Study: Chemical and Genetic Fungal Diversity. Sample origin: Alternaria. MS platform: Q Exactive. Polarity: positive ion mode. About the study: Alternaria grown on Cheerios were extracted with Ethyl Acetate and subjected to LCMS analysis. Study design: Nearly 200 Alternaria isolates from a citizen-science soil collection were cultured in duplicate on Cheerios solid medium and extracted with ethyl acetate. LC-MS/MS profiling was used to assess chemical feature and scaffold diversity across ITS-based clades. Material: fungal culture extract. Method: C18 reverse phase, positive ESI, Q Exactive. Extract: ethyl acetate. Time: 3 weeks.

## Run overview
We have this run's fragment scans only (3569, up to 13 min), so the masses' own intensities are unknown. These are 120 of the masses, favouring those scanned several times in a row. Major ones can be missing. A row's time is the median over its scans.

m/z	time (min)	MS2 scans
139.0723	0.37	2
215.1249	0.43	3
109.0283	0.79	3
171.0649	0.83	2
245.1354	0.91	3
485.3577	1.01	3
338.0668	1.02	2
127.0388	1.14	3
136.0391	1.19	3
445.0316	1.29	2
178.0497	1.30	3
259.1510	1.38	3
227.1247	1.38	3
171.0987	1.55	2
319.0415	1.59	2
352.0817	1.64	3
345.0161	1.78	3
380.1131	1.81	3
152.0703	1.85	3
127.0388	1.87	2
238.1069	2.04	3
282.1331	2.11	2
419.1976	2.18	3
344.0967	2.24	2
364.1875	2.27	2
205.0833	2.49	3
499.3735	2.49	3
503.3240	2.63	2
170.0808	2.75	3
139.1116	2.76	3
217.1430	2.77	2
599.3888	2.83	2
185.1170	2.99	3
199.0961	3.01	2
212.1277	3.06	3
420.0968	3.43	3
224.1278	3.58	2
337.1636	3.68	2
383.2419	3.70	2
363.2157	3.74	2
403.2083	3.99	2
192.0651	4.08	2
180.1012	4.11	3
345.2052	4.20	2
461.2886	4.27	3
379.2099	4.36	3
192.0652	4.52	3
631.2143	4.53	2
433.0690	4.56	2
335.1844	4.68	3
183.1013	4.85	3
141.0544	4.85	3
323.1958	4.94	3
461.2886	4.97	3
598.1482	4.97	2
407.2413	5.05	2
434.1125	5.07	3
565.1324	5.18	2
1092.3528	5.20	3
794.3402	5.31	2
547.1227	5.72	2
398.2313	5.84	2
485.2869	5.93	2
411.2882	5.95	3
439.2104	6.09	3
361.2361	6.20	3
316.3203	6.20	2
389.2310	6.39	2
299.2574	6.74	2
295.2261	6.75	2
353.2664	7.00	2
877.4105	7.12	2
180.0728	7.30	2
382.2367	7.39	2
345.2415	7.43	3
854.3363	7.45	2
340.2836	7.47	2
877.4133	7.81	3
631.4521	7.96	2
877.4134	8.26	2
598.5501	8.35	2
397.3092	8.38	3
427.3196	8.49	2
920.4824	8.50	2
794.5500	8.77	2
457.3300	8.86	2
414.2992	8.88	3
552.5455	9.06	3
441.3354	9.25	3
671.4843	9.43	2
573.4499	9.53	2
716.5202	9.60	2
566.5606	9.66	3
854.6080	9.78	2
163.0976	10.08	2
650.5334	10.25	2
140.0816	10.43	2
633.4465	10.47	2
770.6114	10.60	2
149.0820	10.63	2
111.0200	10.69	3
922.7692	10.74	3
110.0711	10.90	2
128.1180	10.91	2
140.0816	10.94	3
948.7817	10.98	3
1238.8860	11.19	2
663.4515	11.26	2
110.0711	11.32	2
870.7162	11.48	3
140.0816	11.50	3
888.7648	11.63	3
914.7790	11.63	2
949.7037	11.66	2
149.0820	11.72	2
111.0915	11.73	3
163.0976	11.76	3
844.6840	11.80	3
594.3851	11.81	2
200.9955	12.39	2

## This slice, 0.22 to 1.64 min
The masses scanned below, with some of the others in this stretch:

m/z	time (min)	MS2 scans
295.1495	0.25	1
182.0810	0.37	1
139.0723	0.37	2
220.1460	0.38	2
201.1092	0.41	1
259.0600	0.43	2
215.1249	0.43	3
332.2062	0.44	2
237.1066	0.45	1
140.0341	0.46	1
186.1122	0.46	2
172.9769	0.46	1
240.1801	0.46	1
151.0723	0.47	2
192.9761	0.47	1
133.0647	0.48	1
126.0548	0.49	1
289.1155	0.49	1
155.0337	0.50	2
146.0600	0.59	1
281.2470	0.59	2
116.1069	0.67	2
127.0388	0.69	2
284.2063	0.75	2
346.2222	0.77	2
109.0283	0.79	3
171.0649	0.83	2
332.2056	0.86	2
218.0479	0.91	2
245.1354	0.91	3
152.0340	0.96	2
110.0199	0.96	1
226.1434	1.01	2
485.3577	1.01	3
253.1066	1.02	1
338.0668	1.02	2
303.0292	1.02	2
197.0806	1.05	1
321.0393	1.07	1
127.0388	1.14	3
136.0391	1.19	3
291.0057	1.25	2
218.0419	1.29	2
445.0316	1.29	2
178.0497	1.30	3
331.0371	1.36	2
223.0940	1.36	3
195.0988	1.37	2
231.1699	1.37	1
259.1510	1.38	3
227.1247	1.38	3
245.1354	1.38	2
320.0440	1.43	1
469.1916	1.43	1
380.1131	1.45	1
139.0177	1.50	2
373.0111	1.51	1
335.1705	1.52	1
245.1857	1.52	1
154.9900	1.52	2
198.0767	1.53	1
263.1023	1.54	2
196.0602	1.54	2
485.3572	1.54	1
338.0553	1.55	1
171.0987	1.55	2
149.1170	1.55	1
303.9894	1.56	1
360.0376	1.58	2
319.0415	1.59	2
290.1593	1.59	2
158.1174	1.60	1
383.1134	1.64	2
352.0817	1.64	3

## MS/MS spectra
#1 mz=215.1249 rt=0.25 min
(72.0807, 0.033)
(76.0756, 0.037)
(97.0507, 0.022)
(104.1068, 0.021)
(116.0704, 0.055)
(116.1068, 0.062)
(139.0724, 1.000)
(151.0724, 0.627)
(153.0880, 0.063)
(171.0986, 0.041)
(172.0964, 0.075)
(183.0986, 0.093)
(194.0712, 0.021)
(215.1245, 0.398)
[M+H]+ of C7H14N6O2; best candidate, uncertain: 2-N,4-N-bis(methoxymethyl)-1,3,5-triazine-2,4,6-triamine, COCNc1nc(N)nc(NCOC)n1.
Ranked candidates for C7H14N6O2 [M+H]+:
  2-N,4-N-bis(methoxymethyl)-1,3,5-triazine-2,4,6-triamine, COCNc1nc(N)nc(NCOC)n1, p=0.67
  2-N,2-N-bis(methoxymethyl)-1,3,5-triazine-2,4,6-triamine, COCN(COC)c1nc(N)nc(N)n1, p=0.10
  none of these, p=0.23
Peak formulas, by exact mass:
  215.1245: C7H15N6O2+ precursor
  183.0986: C6H11N6O+ loss of CH4O

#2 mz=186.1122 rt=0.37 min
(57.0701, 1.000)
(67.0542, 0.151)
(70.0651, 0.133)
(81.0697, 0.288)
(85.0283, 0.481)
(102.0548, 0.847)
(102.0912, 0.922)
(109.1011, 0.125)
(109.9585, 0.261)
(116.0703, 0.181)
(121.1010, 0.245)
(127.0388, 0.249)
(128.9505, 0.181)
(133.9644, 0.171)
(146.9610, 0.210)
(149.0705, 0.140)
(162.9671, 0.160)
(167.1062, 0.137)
Ion C9H16NO3+, likely [M+H]+ of C9H15NO3; structure open.
Ranked candidates for C9H15NO3 [M+H]+:
  CC(=O)CC(=O)NC(=O)CC(C)C (in silico), p=0.07
  2-methyl-N-(3-oxobutanoyl)butanamide, CCC(C)C(=O)NC(=O)CC(C)=O, p=0.06
  N-(3-oxobutanoyl)pentanamide, CCCCC(=O)NC(=O)CC(C)=O, p=0.04
  none of these, p=0.83
Peak formulas, by exact mass:
  127.0388: C6H7O3+ loss of C3H9N
  116.0703: C5H10NO2+ loss of C4H6O
  109.1011: C8H13+ loss of CH3NO3
  102.0912: C5H12NO+ loss of C4H4O2
  102.0548: C4H8NO2+ loss of C5H8O
  85.0283: C4H5O2+
  81.0697: C6H9+
  70.0651: C4H8N+
  67.0542: C5H7+
  57.0701: C4H9+

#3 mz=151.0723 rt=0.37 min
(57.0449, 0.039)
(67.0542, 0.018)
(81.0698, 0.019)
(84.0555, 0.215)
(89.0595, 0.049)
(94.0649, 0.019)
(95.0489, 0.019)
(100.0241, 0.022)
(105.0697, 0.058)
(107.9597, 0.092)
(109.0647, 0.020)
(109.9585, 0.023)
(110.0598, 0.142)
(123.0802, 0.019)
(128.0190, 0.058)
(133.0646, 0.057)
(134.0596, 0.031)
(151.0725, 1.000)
Tentative composition C7H12NaO2+. Another ion of the same compound would help confirm this.

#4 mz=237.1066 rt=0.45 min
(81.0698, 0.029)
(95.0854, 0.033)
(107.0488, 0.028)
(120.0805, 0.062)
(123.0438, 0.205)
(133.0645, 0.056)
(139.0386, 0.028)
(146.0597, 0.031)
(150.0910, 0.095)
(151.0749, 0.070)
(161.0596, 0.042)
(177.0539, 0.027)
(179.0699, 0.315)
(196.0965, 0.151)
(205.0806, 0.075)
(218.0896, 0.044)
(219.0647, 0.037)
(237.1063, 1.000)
Elutes with scan 1, and together they fit one molecule, C7H14N6O2, as [M+H]+ there and [M+Na]+ here. That would make the ion C7H14N6NaO2+.

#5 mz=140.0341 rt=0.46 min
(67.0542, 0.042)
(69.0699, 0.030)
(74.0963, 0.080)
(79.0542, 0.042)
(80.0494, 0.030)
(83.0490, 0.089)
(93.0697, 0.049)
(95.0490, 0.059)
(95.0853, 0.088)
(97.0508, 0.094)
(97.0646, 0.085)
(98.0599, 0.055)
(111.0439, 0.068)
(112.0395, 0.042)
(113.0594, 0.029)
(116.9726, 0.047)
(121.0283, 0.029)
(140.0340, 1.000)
Tentative composition C6H6NO3+. This scan alone may not settle the call.

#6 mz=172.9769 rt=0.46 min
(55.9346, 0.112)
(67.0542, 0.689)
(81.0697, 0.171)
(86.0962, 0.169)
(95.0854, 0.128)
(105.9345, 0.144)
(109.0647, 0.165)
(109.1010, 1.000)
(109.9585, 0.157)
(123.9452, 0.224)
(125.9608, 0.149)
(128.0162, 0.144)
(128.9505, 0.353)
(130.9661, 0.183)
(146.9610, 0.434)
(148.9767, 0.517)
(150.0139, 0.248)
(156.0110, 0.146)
Probably not a sample metabolite as such: iron adduct ion, FeC4H7NO3+.

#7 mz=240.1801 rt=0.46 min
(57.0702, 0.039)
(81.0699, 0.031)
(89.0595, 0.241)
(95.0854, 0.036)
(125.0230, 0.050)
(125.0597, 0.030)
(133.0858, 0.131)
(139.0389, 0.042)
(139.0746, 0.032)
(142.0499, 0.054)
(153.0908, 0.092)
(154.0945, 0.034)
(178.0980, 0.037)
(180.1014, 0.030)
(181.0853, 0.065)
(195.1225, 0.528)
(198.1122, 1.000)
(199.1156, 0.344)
Tentative composition C10H26NO5+. This scan alone may not settle the call. Some main peaks are unassigned, so the spectrum may be mixed.

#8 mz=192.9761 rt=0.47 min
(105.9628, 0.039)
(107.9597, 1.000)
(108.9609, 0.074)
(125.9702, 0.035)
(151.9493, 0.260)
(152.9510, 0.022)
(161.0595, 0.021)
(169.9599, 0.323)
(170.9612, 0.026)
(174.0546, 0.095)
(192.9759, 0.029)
Reads as inorganic or metal-containing ion. This scan alone may not settle the call.

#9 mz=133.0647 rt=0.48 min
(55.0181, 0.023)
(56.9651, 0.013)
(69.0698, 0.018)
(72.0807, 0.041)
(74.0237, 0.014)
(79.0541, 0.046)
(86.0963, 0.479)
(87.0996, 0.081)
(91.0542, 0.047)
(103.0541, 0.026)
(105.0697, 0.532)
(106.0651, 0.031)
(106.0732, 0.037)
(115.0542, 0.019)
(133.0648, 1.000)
Neutral losses: CO to 105.0697. Small ions: 105.0697 C8H9+, 91.0542 C7H7+, 86.0963 C5H12N+, 79.0541 C6H7+, 72.0807 C4H10N+. Commonly read as 86.0963 (leucine or isoleucine immonium), though other structures fit. Formula: undetermined. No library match.

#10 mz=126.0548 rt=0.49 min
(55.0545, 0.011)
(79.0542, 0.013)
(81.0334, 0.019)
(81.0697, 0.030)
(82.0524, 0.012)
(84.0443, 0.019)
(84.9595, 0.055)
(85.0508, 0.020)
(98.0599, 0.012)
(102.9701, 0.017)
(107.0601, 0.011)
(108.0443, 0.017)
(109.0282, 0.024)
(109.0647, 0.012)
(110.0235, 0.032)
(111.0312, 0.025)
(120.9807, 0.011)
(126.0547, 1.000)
The ion is C6H8NO2+.
Peak formulas, by exact mass:
  126.0547: C6H8NO2+ precursor
  111.0312: C5H5NO2+•
  110.0235: C5H4NO2+ loss of CH4
  109.0282: C6H5O2+ loss of NH3
  108.0443: C6H6NO+ loss of H2O
  98.0599: C5H8NO+ loss of CO
  84.0443: C4H6NO+ loss of C2H2O
  81.0334: C5H5O+ loss of CH3NO
  55.0545: C4H7+ loss of C2HNO2

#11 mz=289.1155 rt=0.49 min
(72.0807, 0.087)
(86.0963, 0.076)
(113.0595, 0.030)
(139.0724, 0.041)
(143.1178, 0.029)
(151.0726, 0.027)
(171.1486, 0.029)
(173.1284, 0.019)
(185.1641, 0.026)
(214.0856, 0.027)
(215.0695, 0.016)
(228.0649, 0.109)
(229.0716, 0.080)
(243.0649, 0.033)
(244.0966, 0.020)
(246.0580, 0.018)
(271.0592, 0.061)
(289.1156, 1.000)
Small ions: 143.1178 C7H15N2O+, 113.0595 C6H9O2+, 86.0963 C5H12N+, 72.0807 C4H10N+. Commonly read as 86.0963 (leucine or isoleucine immonium), though other structures fit. Formula: undetermined. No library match.

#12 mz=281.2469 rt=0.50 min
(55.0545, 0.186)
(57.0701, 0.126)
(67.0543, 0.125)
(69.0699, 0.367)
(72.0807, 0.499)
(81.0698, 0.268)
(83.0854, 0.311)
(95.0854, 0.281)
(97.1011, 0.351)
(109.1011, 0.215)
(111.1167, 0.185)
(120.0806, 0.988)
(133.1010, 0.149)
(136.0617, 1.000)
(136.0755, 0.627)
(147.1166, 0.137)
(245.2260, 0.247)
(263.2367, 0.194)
Neutral losses: H2O to 263.2367, 2 H2O to 245.2260. Small ions: 111.1167 C8H15+, 109.1011 C8H13+, 97.1011 C7H13+, 95.0854 C7H11+, 83.0854 C6H11+, 81.0698 C6H9+, 72.0807 C4H10N+, 69.0699 C5H9+, 67.0543 C5H7+, 57.0701 C4H9+, 55.0545 C4H7+. Formula: undetermined. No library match.

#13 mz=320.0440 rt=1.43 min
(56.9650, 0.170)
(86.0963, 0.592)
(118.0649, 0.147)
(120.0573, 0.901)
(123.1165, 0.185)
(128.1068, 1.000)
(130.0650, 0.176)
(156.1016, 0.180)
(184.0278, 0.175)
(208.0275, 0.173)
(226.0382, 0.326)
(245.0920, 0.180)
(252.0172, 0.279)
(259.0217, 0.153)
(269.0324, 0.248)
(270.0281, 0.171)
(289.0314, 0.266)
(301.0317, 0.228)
Reads as metal adduct ion.

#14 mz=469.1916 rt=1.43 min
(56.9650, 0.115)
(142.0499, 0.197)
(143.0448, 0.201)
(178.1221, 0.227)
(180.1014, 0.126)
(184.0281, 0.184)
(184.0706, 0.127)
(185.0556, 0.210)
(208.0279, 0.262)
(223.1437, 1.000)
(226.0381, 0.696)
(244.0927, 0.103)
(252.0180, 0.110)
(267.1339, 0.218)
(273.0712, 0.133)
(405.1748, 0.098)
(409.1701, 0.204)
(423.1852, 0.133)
Ion C20H29N4O9+, likely [M+H]+ of C20H28N4O9; structure open.
Peak formulas, by exact mass:
  423.1852: C19H27N4O7+ loss of CH2O2
  409.1701: C18H25N4O7+ loss of C2H4O2
  405.1748: C19H25N4O6+ loss of CH2O2 + H2O
  273.0712: C10H13N2O7+
  267.1339: C13H19N2O4+
  244.0927: C9H14N3O5+
  223.1437: C12H19N2O2+
  185.0556: C7H9N2O4+
  184.0706: C7H10N3O3+
  180.1014: C10H14NO2+
  178.1221: C11H16NO+
  143.0448: C5H7N2O3+
  142.0499: C6H8NO3+

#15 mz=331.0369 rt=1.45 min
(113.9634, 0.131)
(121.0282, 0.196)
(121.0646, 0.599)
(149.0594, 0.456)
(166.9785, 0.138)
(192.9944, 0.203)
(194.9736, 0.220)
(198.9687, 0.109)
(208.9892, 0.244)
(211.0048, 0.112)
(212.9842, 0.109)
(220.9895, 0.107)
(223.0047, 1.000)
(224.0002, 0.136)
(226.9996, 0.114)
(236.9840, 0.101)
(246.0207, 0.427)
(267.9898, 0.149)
Reads as metal adduct ion.

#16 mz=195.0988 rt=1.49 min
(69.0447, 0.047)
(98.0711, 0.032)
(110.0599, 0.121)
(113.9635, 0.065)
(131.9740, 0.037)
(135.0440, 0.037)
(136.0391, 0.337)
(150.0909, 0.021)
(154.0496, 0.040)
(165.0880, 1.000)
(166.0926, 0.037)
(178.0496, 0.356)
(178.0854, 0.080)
Tentative composition C9H16NaO3+. This scan alone may not settle the call.
Peak formulas, by exact mass:
  165.0880: C8H14NaO2+ loss of CH2O

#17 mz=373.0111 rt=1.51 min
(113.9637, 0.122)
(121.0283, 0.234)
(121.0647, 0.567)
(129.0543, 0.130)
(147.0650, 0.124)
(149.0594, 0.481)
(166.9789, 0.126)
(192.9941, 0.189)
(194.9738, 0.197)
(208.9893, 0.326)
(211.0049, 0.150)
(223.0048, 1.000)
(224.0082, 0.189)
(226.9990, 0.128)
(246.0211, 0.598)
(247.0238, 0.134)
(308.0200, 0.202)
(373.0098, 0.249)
Small ions: 147.0650 C6H11O4+, 129.0543 C6H9O3+, 121.0647 C8H9O+. Formula: undetermined. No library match.

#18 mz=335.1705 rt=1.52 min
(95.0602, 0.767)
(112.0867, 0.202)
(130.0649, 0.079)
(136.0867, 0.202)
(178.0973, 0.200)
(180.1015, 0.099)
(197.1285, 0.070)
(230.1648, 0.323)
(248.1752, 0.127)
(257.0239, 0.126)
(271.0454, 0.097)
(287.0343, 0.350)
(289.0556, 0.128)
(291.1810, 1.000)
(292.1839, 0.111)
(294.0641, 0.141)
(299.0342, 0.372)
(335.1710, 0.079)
Neutral losses: CO2 to 291.1810. Small ions: 136.0867 C7H10N3+, 130.0649 C9H8N+, 112.0867 C5H10N3+, 95.0602 C5H7N2+. Formula: undetermined. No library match.

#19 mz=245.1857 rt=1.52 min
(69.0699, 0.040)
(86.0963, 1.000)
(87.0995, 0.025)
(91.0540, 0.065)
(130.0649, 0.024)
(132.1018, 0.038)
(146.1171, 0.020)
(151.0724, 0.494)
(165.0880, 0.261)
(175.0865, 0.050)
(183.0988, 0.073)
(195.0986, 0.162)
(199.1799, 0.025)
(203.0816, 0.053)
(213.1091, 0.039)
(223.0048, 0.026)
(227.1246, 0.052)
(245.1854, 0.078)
Ion C12H25N2O3+, likely [M+H]+ of C12H24N2O3; structure open. Likely class: Carboxylic acids and derivatives.
Ranked candidates for C12H24N2O3 [M+H]+:
  Isoleucylisoleucine, CCC(C)C(N)C(=O)NC(C(=O)O)C(C)CC, p=0.09
  H-Leu-Ile-OH, CCC(C)C(NC(=O)C(N)CC(C)C)C(=O)O, p=0.08
  Leucylleucine, CC(C)CC(N)C(=O)NC(CC(C)C)C(=O)O, p=0.07
  H-Ile-Leu-OH, CCC(C)C(N)C(=O)NC(CC(C)C)C(=O)O, p=0.05
  none of these, p=0.71
Peak formulas, by exact mass:
  245.1854: C12H25N2O3+ precursor
  91.0540: C7H7+
  86.0963: C5H12N+

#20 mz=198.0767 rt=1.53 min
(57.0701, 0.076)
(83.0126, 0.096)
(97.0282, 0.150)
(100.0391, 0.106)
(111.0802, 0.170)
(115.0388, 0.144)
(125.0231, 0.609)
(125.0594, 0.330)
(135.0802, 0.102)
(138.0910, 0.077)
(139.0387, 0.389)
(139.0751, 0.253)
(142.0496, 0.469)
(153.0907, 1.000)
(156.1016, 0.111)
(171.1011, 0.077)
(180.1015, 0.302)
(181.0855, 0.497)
Small ions: 142.0496 C6H8NO3+, 139.0387 C7H7O3+, 138.0910 C8H12NO+, 135.0802 C9H11O+, 125.0594 C7H9O2+, 125.0231 C6H5O3+, 115.0388 C5H7O3+, 111.0802 C7H11O+, 100.0391 C4H6NO2+, 97.0282 C5H5O2+, 83.0126 C4H3O2+, 57.0701 C4H9+. Formula: undetermined. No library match.

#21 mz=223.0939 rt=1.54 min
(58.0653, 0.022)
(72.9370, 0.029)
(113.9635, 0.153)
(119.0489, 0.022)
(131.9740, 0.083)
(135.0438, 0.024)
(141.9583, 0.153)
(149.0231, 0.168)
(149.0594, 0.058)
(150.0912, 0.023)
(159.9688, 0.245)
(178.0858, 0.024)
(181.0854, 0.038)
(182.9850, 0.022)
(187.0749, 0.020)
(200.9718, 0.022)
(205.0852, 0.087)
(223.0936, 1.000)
Tentative composition C10H16NaO4+. Another ion of the same compound would help confirm this.

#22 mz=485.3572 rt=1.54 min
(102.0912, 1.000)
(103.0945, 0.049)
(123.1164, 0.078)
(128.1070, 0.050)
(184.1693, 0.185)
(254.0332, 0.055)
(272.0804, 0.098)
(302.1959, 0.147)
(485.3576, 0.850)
Likely CC1(C)CC(OC(=O)CCC(=O)OC2CC(C)(C)N(CCO)C(C)(C)C2)CC(C)(C)N1CCO (C26H48N2O6, [M+H]+).
Ranked candidates for C26H48N2O6 [M+H]+:
  CC1(C)CC(OC(=O)CCC(=O)OC2CC(C)(C)N(CCO)C(C)(C)C2)CC(C)(C)N1CCO, p=0.71
  CCON1C(C)(C)CC(OC(=O)CCC(=O)OC2CC(C)(C)N(OCC)C(C)(C)C2)CC1(C)C, p=0.04
  none of these, p=0.25
Peak formulas, by exact mass:
  485.3576: C26H49N2O6+ precursor
  302.1959: C15H28NO5+ (*OC(=O)CCC(=O)OC1CC(C)(C)N(CCO)C(C)(C)C1)
  184.1693: C11H22NO+ (*C1CC(C)(C)N(CCO)C(C)(C)C1)
  128.1070: C7H14NO+
  123.1164: C9H15+
  102.0912: C5H12NO+

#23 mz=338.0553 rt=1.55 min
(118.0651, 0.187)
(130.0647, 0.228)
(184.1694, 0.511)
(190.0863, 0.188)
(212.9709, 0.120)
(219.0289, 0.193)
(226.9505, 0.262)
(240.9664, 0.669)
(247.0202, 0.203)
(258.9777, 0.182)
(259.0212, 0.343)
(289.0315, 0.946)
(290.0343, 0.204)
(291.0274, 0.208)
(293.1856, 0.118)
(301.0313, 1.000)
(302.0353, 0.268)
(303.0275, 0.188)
Reads as inorganic or metal-containing ion. This scan alone may not settle the call.

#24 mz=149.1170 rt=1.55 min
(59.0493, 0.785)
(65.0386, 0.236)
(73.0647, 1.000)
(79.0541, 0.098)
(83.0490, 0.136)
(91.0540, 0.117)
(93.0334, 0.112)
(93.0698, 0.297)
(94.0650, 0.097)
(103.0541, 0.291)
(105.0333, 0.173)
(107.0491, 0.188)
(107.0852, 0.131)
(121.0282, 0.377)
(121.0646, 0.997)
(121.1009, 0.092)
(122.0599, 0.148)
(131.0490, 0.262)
Ion C7H17O3+, likely [M+H]+ of C7H16O3; structure open.

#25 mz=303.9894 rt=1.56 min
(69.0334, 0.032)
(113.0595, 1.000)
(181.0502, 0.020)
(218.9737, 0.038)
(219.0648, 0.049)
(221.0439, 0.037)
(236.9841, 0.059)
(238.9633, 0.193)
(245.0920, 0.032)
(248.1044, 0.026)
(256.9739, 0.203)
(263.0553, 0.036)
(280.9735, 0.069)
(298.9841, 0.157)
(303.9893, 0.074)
Tentative composition C13H9Cl2NNaO2+. Another ion of the same compound would help confirm this.

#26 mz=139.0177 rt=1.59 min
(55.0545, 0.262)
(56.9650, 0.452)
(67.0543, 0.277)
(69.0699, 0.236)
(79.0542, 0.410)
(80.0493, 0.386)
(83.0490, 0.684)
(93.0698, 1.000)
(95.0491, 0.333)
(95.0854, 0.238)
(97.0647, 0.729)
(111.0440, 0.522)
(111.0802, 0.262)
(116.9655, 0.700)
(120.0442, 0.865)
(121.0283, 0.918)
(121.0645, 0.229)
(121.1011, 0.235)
Small ions: 55.0545 C4H7+. Formula: undetermined. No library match.

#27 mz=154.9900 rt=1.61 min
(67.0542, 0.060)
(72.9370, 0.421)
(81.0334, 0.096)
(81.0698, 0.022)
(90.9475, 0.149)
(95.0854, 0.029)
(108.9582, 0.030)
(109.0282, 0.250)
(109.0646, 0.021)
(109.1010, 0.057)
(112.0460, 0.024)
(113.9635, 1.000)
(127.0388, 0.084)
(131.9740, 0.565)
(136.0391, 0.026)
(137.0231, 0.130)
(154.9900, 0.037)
Probably not a sample metabolite as such: iron adduct ion, FeC4H7N2O+.

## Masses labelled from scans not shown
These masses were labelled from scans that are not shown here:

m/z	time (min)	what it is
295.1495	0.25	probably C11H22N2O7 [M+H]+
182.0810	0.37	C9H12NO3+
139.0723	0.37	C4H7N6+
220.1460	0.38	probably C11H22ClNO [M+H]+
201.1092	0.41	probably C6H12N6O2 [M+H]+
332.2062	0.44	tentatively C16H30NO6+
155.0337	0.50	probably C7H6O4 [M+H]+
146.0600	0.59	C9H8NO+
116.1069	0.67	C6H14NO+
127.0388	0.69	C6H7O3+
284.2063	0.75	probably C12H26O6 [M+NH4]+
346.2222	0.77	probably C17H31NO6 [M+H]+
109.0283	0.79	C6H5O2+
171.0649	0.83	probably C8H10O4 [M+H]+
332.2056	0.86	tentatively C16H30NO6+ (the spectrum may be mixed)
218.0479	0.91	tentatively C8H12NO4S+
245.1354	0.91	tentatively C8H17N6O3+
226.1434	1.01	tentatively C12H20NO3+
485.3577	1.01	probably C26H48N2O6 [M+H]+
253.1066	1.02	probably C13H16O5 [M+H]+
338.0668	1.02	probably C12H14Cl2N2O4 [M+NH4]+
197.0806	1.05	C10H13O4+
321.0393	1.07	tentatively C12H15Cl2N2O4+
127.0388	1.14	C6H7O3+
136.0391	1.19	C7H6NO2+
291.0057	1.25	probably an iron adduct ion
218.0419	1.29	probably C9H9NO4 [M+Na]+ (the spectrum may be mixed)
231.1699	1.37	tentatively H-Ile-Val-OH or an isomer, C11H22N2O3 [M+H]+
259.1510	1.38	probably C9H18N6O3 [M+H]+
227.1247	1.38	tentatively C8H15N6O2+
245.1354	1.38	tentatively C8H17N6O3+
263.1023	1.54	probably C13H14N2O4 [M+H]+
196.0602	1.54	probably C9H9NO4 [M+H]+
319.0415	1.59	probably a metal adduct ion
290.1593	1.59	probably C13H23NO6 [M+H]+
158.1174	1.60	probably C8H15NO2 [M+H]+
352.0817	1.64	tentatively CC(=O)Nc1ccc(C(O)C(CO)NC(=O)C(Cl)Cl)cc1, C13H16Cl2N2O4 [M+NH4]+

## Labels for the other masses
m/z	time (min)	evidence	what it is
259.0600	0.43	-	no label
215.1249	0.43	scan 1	tentatively 2-N,4-N-bis(methoxymethyl)-1,3,5-triazine-2,4,6-triamine, C7H14N6O2 [M+H]+, usually a lab contaminant
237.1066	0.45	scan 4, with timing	probably [M+Na]+ of the molecule that gives 215.1249 (C7H14N6O2), usually a lab contaminant
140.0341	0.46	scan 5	tentatively C6H6NO3+
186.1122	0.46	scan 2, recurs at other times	probably C9H15NO3 [M+H]+ (perhaps background, or a peak's tail)
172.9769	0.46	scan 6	probably an iron adduct ion
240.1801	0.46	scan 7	tentatively C10H26NO5+ (the spectrum may be mixed)
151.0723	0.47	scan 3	tentatively C7H12NaO2+
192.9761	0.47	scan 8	probably an inorganic or metal-containing ion
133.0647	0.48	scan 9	no label
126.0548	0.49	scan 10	C6H8NO2+
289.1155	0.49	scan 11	no label
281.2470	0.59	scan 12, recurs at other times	no label (perhaps background, or a peak's tail)
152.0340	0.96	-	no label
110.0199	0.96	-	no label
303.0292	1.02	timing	probably [M+H-H2O]+ of the molecule that gives 338.0668 (C12H14Cl2N2O4)
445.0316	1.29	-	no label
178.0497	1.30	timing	probably [M+H-H2O]+ of the molecule that gives 218.0419 (C9H9NO4)
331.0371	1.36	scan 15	probably a metal adduct ion
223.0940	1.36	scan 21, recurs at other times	tentatively C10H16NaO4+ (perhaps background, or a peak's tail)
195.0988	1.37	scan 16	tentatively C9H16NaO3+
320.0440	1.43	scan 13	probably a metal adduct ion
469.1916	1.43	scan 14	probably C20H28N4O9 [M+H]+
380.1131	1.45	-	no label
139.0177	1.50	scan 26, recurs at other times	no label (perhaps background, or a peak's tail)
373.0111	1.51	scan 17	no label
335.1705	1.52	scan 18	no label
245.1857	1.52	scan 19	probably C12H24N2O3 [M+H]+
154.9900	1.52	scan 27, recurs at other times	probably an iron adduct ion (perhaps background, or a peak's tail)
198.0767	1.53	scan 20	no label
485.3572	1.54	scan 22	likely CC1(C)CC(OC(=O)CCC(=O)OC2CC(C)(C)N(CCO)C(C)(C)C2)CC(C)(C)N1CCO, C26H48N2O6 [M+H]+, usually a lab contaminant
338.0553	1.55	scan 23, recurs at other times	probably an inorganic or metal-containing ion (perhaps background, or a peak's tail)
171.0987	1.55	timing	probably [M+Na]+ of the molecule that gives 149.1170 (C7H16O3)
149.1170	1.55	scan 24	probably C7H16O3 [M+H]+
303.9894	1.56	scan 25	tentatively C13H9Cl2NNaO2+
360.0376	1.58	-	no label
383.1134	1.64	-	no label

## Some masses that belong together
- At 0.43 min, 2 masses probably come from one molecule, tentatively 2-N,4-N-bis(methoxymethyl)-1,3,5-triazine-2,4,6-triamine (C7H14N6O2), usually a lab contaminant: 215.1249 [M+H]+ and 237.1066 [M+Na]+.
- At 1.02 min, 2 masses probably come from one molecule, C12H14Cl2N2O4: 338.0668 [M+NH4]+ and 303.0292 [M+H-H2O]+.
- At 1.29 min, 2 masses probably come from one molecule, C9H9NO4: 218.0419 [M+Na]+ and 178.0497 [M+H-H2O]+.
- At 1.55 min, 2 masses probably come from one molecule, C7H16O3: 149.1170 [M+H]+ and 171.0987 [M+Na]+.